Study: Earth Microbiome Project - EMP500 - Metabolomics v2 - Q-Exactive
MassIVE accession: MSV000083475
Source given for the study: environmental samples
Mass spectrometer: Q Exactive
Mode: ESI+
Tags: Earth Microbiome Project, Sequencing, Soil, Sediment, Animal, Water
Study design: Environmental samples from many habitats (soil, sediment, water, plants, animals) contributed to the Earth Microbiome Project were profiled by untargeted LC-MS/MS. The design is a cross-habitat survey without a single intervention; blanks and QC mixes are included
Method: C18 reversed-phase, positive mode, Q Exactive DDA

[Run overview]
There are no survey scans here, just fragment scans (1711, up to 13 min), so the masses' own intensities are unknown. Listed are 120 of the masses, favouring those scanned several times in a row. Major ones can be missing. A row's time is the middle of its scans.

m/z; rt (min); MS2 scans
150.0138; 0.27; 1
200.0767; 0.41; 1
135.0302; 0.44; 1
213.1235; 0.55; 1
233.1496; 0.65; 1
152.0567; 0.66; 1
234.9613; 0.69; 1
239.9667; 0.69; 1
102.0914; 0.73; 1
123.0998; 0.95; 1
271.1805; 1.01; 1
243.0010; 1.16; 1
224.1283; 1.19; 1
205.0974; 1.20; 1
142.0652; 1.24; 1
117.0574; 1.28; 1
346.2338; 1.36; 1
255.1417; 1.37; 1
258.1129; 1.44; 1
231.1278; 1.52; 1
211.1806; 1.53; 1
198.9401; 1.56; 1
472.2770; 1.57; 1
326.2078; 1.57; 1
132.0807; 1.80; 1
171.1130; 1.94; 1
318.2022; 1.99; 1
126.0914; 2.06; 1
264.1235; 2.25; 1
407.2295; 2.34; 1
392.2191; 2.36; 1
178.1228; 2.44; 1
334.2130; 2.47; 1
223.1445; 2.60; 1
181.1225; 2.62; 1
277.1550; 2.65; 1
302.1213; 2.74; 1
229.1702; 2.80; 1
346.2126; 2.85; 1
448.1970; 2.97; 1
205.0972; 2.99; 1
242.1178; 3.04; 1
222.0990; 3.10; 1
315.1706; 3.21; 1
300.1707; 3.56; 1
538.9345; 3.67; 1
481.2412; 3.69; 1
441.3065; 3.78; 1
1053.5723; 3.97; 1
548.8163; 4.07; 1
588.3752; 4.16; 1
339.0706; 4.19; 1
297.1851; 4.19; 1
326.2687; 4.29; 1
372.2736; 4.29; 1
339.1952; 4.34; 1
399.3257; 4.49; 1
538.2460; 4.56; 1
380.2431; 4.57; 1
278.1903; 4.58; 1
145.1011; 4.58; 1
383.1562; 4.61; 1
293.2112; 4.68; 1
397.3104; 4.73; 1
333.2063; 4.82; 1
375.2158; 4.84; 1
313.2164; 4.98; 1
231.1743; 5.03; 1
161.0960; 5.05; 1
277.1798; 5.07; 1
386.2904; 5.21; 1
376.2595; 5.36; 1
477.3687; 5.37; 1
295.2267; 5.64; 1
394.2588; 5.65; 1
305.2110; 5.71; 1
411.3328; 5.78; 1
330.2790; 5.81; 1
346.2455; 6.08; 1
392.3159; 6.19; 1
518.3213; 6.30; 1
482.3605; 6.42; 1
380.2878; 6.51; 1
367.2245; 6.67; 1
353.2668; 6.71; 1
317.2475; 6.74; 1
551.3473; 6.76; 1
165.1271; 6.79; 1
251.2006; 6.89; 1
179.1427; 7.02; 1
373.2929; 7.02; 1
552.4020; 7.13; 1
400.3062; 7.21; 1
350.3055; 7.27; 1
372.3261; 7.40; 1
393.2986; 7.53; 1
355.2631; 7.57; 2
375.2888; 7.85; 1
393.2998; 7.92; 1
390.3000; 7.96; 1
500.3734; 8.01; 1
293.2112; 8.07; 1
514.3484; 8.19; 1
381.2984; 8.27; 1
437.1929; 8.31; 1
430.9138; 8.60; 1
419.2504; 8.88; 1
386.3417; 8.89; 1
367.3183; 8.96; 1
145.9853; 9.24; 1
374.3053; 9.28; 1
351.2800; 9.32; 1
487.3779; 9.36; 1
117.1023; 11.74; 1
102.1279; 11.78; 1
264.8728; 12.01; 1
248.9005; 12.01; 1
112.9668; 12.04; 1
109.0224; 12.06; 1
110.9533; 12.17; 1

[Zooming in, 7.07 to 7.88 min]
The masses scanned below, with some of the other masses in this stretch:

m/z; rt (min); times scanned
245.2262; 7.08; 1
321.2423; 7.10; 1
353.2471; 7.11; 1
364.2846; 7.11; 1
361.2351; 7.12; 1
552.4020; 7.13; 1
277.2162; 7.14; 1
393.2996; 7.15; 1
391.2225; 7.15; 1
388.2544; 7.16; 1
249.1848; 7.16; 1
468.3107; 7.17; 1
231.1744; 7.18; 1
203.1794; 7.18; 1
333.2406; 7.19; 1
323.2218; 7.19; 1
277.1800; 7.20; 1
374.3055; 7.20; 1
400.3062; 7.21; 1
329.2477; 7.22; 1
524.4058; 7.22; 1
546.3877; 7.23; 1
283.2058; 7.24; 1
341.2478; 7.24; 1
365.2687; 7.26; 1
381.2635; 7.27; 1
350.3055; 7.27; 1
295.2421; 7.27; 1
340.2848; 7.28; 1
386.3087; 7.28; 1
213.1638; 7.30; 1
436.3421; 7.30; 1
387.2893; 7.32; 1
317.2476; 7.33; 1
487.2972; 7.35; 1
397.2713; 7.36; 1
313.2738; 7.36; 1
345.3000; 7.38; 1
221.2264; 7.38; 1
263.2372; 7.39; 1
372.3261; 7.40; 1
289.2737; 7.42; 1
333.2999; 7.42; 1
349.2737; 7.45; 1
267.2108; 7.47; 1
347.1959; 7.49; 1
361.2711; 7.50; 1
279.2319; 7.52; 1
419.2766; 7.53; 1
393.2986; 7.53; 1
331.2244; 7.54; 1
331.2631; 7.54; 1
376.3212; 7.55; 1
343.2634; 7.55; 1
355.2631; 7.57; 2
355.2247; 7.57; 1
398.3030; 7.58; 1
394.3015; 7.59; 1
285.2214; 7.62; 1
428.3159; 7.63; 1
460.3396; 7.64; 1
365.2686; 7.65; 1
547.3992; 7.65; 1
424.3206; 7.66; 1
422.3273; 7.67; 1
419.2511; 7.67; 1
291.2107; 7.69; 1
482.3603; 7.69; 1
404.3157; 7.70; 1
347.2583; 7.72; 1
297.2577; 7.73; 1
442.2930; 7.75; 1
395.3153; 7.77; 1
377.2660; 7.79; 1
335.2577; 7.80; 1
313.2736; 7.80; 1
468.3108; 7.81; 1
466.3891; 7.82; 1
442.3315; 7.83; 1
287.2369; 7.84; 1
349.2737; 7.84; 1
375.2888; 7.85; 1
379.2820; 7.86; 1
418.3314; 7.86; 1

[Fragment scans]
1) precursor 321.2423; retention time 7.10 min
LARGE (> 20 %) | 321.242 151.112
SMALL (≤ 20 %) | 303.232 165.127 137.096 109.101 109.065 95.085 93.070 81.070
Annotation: Likely formula C20H32O3 ([M+H]+, ion C20H33O3+).
Peak formulas, by exact mass:
81.070 = C6H9+
93.070 = C7H9+
95.085 = C7H11+
109.065 = C7H9O+
109.101 = C8H13+
137.096 = C9H13O+
151.112 = C10H15O+
165.127 = C11H17O+
303.232 = C20H31O2+ (loss of H2O)
321.242 = precursor
Structure candidates for C20H32O3 [M+H]+, most likely first:
11-(3,4-dimethyl-5-propylfuran-2-yl)undec-10-enoic acid, CCCc1oc(C=CCCCCCCCCC(=O)O)c(C)c1C 0.42
methyl 9-[3-methyl-5-[(E)-pent-1-enyl]furan-2-yl]nonanoate, CCCC=Cc1cc(C)c(CCCCCCCCC(=O)OC)o1 0.05
none of these 0.53

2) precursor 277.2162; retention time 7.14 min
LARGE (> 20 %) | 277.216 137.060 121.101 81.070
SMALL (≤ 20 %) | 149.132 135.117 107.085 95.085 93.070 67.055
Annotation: The ion is C18H29O2+. Likely class: Fatty Acyls.
Peak formulas, by exact mass:
67.055 = C5H7+
81.070 = C6H9+
93.070 = C7H9+
95.085 = C7H11+
107.085 = C8H11+
121.101 = C9H13+
135.117 = C10H15+
137.060 = C8H9O2+
149.132 = C11H17+
277.216 = precursor

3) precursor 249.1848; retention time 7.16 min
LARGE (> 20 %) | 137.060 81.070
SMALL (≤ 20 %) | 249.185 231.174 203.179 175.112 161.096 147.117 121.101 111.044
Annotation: The ion is C16H25O2+.
Peak formulas, by exact mass:
81.070 = C6H9+
111.044 = C6H7O2+
121.101 = C9H13+
137.060 = C8H9O2+
147.117 = C11H15+
161.096 = C11H13O+ (loss of C5H12O)
175.112 = C12H15O+ (loss of C4H10O)
203.179 = C15H23+ (loss of CH2O2)
231.174 = C16H23O+ (loss of H2O)
249.185 = precursor

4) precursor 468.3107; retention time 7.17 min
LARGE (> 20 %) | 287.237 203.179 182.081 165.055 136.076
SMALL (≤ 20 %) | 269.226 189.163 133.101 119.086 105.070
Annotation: Tentatively the lipid FA 20:4 amide of tyrosine (C29H41NO4, [M+H]+).
Peak formulas, by exact mass:
105.070 = C8H9+
119.086 = C9H11+
133.101 = C10H13+
136.076 = C8H10NO+
165.055 = C9H9O3+
182.081 = C9H12NO3+
189.163 = C14H21+
203.179 = C15H23+
269.226 = C20H29+
287.237 = C20H31O+

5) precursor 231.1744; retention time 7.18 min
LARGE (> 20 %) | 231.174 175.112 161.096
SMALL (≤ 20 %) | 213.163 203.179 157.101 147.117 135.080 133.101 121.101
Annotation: The ion is C16H23O+.
Peak formulas, by exact mass:
121.101 = C9H13+
133.101 = C10H13+ (loss of C6H10O)
135.080 = C9H11O+ (loss of C7H12)
147.117 = C11H15+ (loss of C5H8O)
157.101 = C12H13+ (loss of C4H10O)
161.096 = C11H13O+ (loss of C5H10)
175.112 = C12H15O+ (loss of C4H8)
203.179 = C15H23+ (loss of CO)
213.163 = C16H21+ (loss of H2O)
231.174 = precursor

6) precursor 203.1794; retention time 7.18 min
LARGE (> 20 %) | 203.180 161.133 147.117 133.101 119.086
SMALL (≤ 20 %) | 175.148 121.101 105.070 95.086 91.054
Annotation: The ion is C15H23+.
Peak formulas, by exact mass:
91.054 = C7H7+
95.086 = C7H11+
105.070 = C8H9+ (loss of C7H14)
119.086 = C9H11+ (loss of C6H12)
121.101 = C9H13+ (loss of C6H10)
133.101 = C10H13+ (loss of C5H10)
147.117 = C11H15+ (loss of C4H8)
161.133 = C12H17+ (loss of C3H6)
175.148 = C13H19+ (loss of C2H4)
203.180 = precursor

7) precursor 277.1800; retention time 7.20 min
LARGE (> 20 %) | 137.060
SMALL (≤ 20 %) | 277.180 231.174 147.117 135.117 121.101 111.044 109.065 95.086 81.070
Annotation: The ion is C17H25O3+.
Peak formulas, by exact mass:
81.070 = C6H9+
95.086 = C7H11+
109.065 = C7H9O+
111.044 = C6H7O2+
121.101 = C9H13+
135.117 = C10H15+
137.060 = C8H9O2+
147.117 = C11H15+
231.174 = C16H23O+ (loss of CH2O2)
277.180 = precursor

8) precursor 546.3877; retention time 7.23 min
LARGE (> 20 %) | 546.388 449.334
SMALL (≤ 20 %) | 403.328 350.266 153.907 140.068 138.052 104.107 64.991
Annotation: Ion formula probably C29H53N3NaO5+.
Peak formulas, by exact mass:
104.107 = C5H14NO+
138.052 = C5H9NNaO2+
140.068 = C5H11NNaO2+
403.328 = C23H44N2NaO2+
449.334 = C24H46N2NaO4+ (loss of C5H7NO)
546.388 = precursor

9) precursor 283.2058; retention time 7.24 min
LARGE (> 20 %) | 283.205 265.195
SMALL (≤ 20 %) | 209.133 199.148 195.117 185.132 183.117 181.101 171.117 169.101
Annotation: The ion is C20H27O+.
Peak formulas, by exact mass:
169.101 = C13H13+
171.117 = C13H15+
181.101 = C14H13+
183.117 = C14H15+
185.132 = C14H17+ (loss of C6H10O)
195.117 = C15H15+ (loss of C5H12O)
199.148 = C15H19+ (loss of C5H8O)
209.133 = C16H17+ (loss of C4H10O)
265.195 = C20H25+ (loss of H2O)
283.205 = precursor

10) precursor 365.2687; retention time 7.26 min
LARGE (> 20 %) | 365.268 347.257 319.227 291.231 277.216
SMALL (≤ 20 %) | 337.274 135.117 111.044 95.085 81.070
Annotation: The ion is C22H37O4+.
Peak formulas, by exact mass:
81.070 = C6H9+
95.085 = C7H11+
111.044 = C6H7O2+
135.117 = C10H15+
277.216 = C18H29O2+ (loss of C4H8O2)
291.231 = C19H31O2+ (loss of C3H6O2)
319.227 = C20H31O3+ (loss of C2H6O)
337.274 = C21H37O3+ (loss of CO)
347.257 = C22H35O3+ (loss of H2O)
365.268 = precursor

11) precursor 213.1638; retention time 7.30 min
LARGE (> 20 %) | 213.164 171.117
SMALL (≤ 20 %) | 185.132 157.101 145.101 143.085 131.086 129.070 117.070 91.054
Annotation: The ion is C16H21+.
Peak formulas, by exact mass:
91.054 = C7H7+
117.070 = C9H9+ (loss of C7H12)
129.070 = C10H9+ (loss of C6H12)
131.086 = C10H11+ (loss of C6H10)
143.085 = C11H11+ (loss of C5H10)
145.101 = C11H13+ (loss of C5H8)
157.101 = C12H13+ (loss of C4H8)
171.117 = C13H15+ (loss of C3H6)
185.132 = C14H17+ (loss of C2H4)
213.164 = precursor

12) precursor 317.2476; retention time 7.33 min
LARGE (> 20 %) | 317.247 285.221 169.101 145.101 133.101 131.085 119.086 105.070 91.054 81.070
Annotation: The ion is C21H33O2+.
Peak formulas, by exact mass:
81.070 = C6H9+
91.054 = C7H7+
105.070 = C8H9+
119.086 = C9H11+
131.085 = C10H11+
133.101 = C10H13+
145.101 = C11H13+
169.101 = C13H13+
285.221 = C20H29O+ (loss of CH4O)
317.247 = precursor

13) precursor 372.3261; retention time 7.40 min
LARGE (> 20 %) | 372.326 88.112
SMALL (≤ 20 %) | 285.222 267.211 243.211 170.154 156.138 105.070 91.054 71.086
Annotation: [M+H]+ of C25H41NO; probably amylamine-C20:5, CCC=CCC=CCC=CCC=CCC=CCCCC(=O)NCCCCC or a near isomer.
Peak formulas, by exact mass:
71.086 = C5H11+
88.112 = C5H14N+
91.054 = C7H7+
105.070 = C8H9+
156.138 = C9H18NO+
170.154 = C10H20NO+
243.211 = C18H27+
285.222 = C20H29O+ (loss of C5H13N)
372.326 = precursor

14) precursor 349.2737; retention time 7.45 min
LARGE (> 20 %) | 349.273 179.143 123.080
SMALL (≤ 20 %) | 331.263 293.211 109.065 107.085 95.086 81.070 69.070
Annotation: The ion is C22H37O3+.
Peak formulas, by exact mass:
69.070 = C5H9+
81.070 = C6H9+
95.086 = C7H11+
107.085 = C8H11+
109.065 = C7H9O+
123.080 = C8H11O+
179.143 = C12H19O+
293.211 = C18H29O3+ (loss of C4H8)
331.263 = C22H35O2+ (loss of H2O)
349.273 = precursor

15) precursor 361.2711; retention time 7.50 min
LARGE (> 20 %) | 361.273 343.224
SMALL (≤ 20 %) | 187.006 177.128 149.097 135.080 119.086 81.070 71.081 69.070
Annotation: The ion is C21H38NaO3+. Another ion of the same compound would help confirm this.

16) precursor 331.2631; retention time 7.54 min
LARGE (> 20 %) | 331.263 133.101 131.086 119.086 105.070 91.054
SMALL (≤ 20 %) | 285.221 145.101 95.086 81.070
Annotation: The ion is C22H35O2+. Likely class: Fatty Acyls. May be an in-source fragment.
Peak formulas, by exact mass:
81.070 = C6H9+
91.054 = C7H7+
95.086 = C7H11+
105.070 = C8H9+
119.086 = C9H11+
131.086 = C10H11+
133.101 = C10H13+
145.101 = C11H13+
285.221 = C20H29O+ (loss of C2H6O)
331.263 = precursor

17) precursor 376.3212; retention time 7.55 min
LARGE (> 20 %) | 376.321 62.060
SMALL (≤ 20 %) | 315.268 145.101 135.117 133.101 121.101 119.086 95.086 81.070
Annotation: Level 3: NAE 22:4 | C24H41NO2 | [M+H]+.
Peak formulas, by exact mass:
62.060 = C2H8NO+
81.070 = C6H9+
95.086 = C7H11+
119.086 = C9H11+
121.101 = C9H13+
133.101 = C10H13+
135.117 = C10H15+
145.101 = C11H13+
315.268 = C22H35O+ (loss of C2H7NO)
376.321 = precursor

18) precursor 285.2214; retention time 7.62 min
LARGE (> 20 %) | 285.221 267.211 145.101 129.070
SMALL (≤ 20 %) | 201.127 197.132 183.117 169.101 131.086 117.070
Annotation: The ion is C20H29O+.
Peak formulas, by exact mass:
117.070 = C9H9+
129.070 = C10H9+
131.086 = C10H11+
145.101 = C11H13+
169.101 = C13H13+
183.117 = C14H15+
197.132 = C15H17+ (loss of C5H12O)
201.127 = C14H17O+ (loss of C6H12)
267.211 = C20H27+ (loss of H2O)
285.221 = precursor

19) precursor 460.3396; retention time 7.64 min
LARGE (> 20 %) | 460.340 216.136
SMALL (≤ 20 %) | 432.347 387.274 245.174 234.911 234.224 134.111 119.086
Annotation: Ion formula probably C26H47NNaO4+.
Peak formulas, by exact mass:
119.086 = C9H11+
216.136 = C12H19NNaO+
245.174 = C13H25O4+
387.274 = C22H38NNaO3+•
460.340 = precursor

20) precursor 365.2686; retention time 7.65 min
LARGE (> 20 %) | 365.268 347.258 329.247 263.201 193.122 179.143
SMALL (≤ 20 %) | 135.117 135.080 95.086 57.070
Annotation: The ion is C22H37O4+.
Peak formulas, by exact mass:
57.070 = C4H9+
95.086 = C7H11+
135.080 = C9H11O+
135.117 = C10H15+
179.143 = C12H19O+
193.122 = C12H17O2+
263.201 = C17H27O2+
329.247 = C22H33O2+ (loss of 2 H2O)
347.258 = C22H35O3+ (loss of H2O)
365.268 = precursor

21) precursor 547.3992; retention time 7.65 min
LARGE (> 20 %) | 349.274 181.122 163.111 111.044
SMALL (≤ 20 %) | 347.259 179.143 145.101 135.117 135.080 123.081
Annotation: Ion formula probably C33H55O6+.
Peak formulas, by exact mass:
111.044 = C6H7O2+
123.081 = C8H11O+
135.080 = C9H11O+
135.117 = C10H15+
145.101 = C11H13+
163.111 = C11H15O+
179.143 = C12H19O+
181.122 = C11H17O2+
347.259 = C22H35O3+
349.274 = C22H37O3+

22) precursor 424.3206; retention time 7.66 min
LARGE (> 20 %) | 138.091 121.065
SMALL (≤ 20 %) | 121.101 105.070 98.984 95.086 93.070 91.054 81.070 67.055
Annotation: The ion is C28H42NO2+. Likely class: Phenols.
Peak formulas, by exact mass:
67.055 = C5H7+
81.070 = C6H9+
91.054 = C7H7+
93.070 = C7H9+
95.086 = C7H11+
105.070 = C8H9+
121.065 = C8H9O+
121.101 = C9H13+
138.091 = C8H12NO+

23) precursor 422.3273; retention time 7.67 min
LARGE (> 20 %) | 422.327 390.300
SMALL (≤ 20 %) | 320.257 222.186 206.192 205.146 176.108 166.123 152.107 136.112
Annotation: Losses from the precursor: CH4O to 390.300. Tentative formulas, best first: C25H44NO4+, score 0.55. If C25H44NO4+: peaks explained: 390.300 C24H40NO3+, 222.186 C14H24NO+, 176.108 C11H14NO+, 166.123 C10H16NO+, 152.107 C9H14NO+, 136.112 C9H14N+.

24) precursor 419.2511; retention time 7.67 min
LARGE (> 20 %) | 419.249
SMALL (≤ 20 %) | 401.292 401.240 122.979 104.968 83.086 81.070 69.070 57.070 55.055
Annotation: Losses from the precursor: H2O to 401.240. Small ions: 83.086 C6H11+, 81.070 C6H9+, 69.070 C5H9+, 57.070 C4H9+, 55.055 C4H7+.

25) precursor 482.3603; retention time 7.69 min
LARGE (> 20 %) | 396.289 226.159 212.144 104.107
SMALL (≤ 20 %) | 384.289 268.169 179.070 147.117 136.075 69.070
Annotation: Small ions: 147.117 C11H15+, 136.075 C8H10NO+, 104.107 C5H14NO+, 69.070 C5H9+. Often a marker: 136.075 (tyrosine immonium), 104.107 (choline); isomers are possible.

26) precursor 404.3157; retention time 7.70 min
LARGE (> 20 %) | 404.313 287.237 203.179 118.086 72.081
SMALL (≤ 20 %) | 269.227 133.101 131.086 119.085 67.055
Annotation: Likely formula C25H41NO3 ([M+H]+, ion C25H42NO3+). Likely class: Carboxylic acids and derivatives.
Peak formulas, by exact mass:
67.055 = C5H7+
72.081 = C4H10N+
118.086 = C5H12NO2+
119.085 = C9H11+
131.086 = C10H11+
133.101 = C10H13+
203.179 = C15H23+
269.227 = C20H29+
287.237 = C20H31O+
404.313 = precursor

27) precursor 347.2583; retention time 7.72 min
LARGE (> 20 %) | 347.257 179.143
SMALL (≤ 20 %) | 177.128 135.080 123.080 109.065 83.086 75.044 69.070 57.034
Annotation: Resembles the [M+H-H2O]+ spectrum of FA 18:3;O2 (m/z 293.2111); the precursor differs by +C4H6. That gives C22H35O3+. Treat the relationship as a lead only.
Peak formulas, by exact mass:
57.034 = C3H5O+
69.070 = C5H9+
83.086 = C6H11+
109.065 = C7H9O+
123.080 = C8H11O+
135.080 = C9H11O+
177.128 = C12H17O+
179.143 = C12H19O+
347.257 = precursor

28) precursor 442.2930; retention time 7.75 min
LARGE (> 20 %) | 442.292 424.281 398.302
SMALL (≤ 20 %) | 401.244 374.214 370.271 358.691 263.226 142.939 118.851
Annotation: Ion formula probably C25H41NNaO4+.

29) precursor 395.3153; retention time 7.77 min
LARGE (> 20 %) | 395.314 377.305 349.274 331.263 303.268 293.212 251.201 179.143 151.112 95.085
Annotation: The ion is C24H43O4+.
Peak formulas, by exact mass:
95.085 = C7H11+
151.112 = C10H15O+
179.143 = C12H19O+
251.201 = C16H27O2+
293.212 = C18H29O3+
303.268 = C21H35O+ (loss of C3H8O3)
331.263 = C22H35O2+
349.274 = C22H37O3+ (loss of C2H6O)
377.305 = C24H41O3+ (loss of H2O)
395.314 = precursor

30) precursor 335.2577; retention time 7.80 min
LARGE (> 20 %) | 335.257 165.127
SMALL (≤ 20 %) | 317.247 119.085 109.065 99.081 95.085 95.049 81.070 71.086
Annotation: The ion is C21H35O3+.
Peak formulas, by exact mass:
71.086 = C5H11+
81.070 = C6H9+
95.049 = C6H7O+
99.081 = C6H11O+
109.065 = C7H9O+
165.127 = C11H17O+
317.247 = C21H33O2+ (loss of H2O)
335.257 = precursor

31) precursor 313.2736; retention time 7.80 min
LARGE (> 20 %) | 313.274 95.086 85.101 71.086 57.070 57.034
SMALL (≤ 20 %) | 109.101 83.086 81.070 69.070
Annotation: The ion is C19H37O3+. Likely class: Glycerolipids.
Peak formulas, by exact mass:
57.034 = C3H5O+
57.070 = C4H9+
69.070 = C5H9+
71.086 = C5H11+
81.070 = C6H9+
83.086 = C6H11+
85.101 = C6H13+
95.086 = C7H11+
109.101 = C8H13+
313.274 = precursor

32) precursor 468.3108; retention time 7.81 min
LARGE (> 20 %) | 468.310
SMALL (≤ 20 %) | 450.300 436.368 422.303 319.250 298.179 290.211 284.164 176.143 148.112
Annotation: Ion formula probably C29H42NO4+.
Peak formulas, by exact mass:
148.112 = C10H14N+
176.143 = C12H18N+
284.164 = C18H22NO2+
290.211 = C18H28NO2+
298.179 = C19H24NO2+
319.250 = C20H33NO2+•
450.300 = C29H40NO3+ (loss of H2O)
468.310 = precursor

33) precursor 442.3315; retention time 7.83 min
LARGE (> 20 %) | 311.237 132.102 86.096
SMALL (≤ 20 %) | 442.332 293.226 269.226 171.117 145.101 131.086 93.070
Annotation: Likely formula C28H43NO3 ([M+H]+, ion C28H44NO3+). Likely class: Carboxylic acids and derivatives.
Peak formulas, by exact mass:
86.096 = C5H12N+
93.070 = C7H9+
131.086 = C10H11+
132.102 = C6H14NO2+
145.101 = C11H13+
171.117 = C13H15+
269.226 = C20H29+
293.226 = C22H29+
311.237 = C22H31O+
442.332 = precursor

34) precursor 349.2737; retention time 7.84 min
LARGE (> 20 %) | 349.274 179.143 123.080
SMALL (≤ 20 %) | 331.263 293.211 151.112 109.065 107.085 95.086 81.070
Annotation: Likely formula C22H36O3 ([M+H]+, ion C22H37O3+).
Peak formulas, by exact mass:
81.070 = C6H9+
95.086 = C7H11+
107.085 = C8H11+
109.065 = C7H9O+
123.080 = C8H11O+
151.112 = C10H15O+
179.143 = C12H19O+
293.211 = C18H29O3+ (loss of C4H8)
331.263 = C22H35O2+ (loss of H2O)
349.274 = precursor
Structure candidates for C22H36O3 [M+H]+, most likely first:
12,15-Epoxy-13,14-dimethyleicosa-10,12,14-trienoic acid, CCCCCc1oc(C=CCCCCCCCCC(=O)O)c(C)c1C 0.38
none of these 0.62

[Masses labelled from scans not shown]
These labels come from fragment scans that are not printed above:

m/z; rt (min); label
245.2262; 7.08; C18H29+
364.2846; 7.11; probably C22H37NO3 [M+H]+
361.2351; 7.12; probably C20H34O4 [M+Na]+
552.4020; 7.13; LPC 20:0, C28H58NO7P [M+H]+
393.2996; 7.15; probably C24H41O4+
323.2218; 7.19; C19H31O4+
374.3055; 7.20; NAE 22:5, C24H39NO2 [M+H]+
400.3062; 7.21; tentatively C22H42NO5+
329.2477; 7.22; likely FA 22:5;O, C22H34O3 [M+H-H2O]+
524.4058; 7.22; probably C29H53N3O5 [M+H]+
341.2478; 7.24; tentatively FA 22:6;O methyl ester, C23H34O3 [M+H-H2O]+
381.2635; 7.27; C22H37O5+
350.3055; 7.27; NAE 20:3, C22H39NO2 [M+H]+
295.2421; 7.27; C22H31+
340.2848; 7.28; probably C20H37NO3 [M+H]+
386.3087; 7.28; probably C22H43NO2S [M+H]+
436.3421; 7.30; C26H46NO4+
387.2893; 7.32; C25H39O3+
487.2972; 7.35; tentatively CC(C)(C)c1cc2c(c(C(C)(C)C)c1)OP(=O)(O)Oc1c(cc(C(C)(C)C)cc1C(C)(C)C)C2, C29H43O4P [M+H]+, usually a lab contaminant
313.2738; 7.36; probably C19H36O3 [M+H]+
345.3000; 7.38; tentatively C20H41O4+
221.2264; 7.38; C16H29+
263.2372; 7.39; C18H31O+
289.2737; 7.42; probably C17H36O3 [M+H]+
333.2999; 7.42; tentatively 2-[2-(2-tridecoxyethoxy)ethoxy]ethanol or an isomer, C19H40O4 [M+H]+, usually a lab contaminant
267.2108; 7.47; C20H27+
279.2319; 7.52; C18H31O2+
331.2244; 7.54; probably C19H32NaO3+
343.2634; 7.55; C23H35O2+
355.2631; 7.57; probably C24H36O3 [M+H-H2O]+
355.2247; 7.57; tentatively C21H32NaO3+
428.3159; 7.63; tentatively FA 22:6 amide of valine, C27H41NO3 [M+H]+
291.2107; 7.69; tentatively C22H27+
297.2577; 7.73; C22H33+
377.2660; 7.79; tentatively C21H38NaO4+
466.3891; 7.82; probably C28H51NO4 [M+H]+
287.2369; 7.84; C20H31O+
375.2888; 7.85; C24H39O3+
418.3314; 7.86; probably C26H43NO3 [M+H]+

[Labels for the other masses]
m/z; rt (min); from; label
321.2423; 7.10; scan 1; probably C20H32O3 [M+H]+
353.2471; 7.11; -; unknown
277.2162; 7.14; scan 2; C18H29O2+
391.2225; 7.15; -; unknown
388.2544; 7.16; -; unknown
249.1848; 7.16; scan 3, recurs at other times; C16H25O2+ (perhaps background, or a peak's tail)
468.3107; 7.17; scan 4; tentatively FA 20:4 amide of tyrosine, C29H41NO4 [M+H]+
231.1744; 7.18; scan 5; C16H23O+
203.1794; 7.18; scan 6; C15H23+
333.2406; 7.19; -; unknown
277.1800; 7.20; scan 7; C17H25O3+
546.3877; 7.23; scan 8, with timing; probably [M+Na]+ of the molecule that gives 524.4058 (C29H53N3O5)
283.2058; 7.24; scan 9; C20H27O+
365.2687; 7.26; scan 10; C22H37O4+
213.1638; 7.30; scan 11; C16H21+
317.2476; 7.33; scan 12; C21H33O2+
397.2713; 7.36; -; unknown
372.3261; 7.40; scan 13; likely amylamine-C20:5 or an isomer, C25H41NO [M+H]+
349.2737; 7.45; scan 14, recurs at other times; C22H37O3+ (perhaps background, or a peak's tail)
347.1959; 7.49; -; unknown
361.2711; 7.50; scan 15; probably C21H38NaO3+
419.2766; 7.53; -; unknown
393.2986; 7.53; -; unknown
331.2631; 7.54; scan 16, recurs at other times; C22H35O2+ (perhaps background, or a peak's tail)
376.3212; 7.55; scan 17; NAE 22:4, C24H41NO2 [M+H]+
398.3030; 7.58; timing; probably [M+Na]+ of the molecule that gives 376.3212 (NAE 22:4)
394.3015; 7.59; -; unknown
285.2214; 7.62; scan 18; C20H29O+
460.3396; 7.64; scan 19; tentatively C26H47NNaO4+
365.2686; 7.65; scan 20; C22H37O4+
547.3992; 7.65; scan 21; tentatively C33H55O6+
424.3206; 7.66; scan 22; C28H42NO2+
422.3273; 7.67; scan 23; unknown
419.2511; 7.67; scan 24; unknown
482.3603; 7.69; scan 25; unknown
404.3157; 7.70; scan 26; probably C25H41NO3 [M+H]+
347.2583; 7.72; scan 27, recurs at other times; C22H35O3+ (perhaps background, or a peak's tail)
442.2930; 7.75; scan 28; tentatively C25H41NNaO4+
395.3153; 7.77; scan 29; C24H43O4+
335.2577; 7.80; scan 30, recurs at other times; C21H35O3+ (perhaps background, or a peak's tail)
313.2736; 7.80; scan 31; C19H37O3+
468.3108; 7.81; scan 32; tentatively C29H42NO4+
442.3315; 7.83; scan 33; probably C28H43NO3 [M+H]+
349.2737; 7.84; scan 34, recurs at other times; probably C22H36O3 [M+H]+ (perhaps background, or a peak's tail)
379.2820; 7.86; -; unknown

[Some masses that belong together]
- At 7.22 min, 2 masses probably come from one molecule, C29H53N3O5: 524.4058 [M+H]+ and 546.3877 [M+Na]+.
- At 7.55 min, 2 masses probably come from one molecule, NAE 22:4 (C24H41NO2): 376.3212 [M+H]+ and 398.3030 [M+Na]+.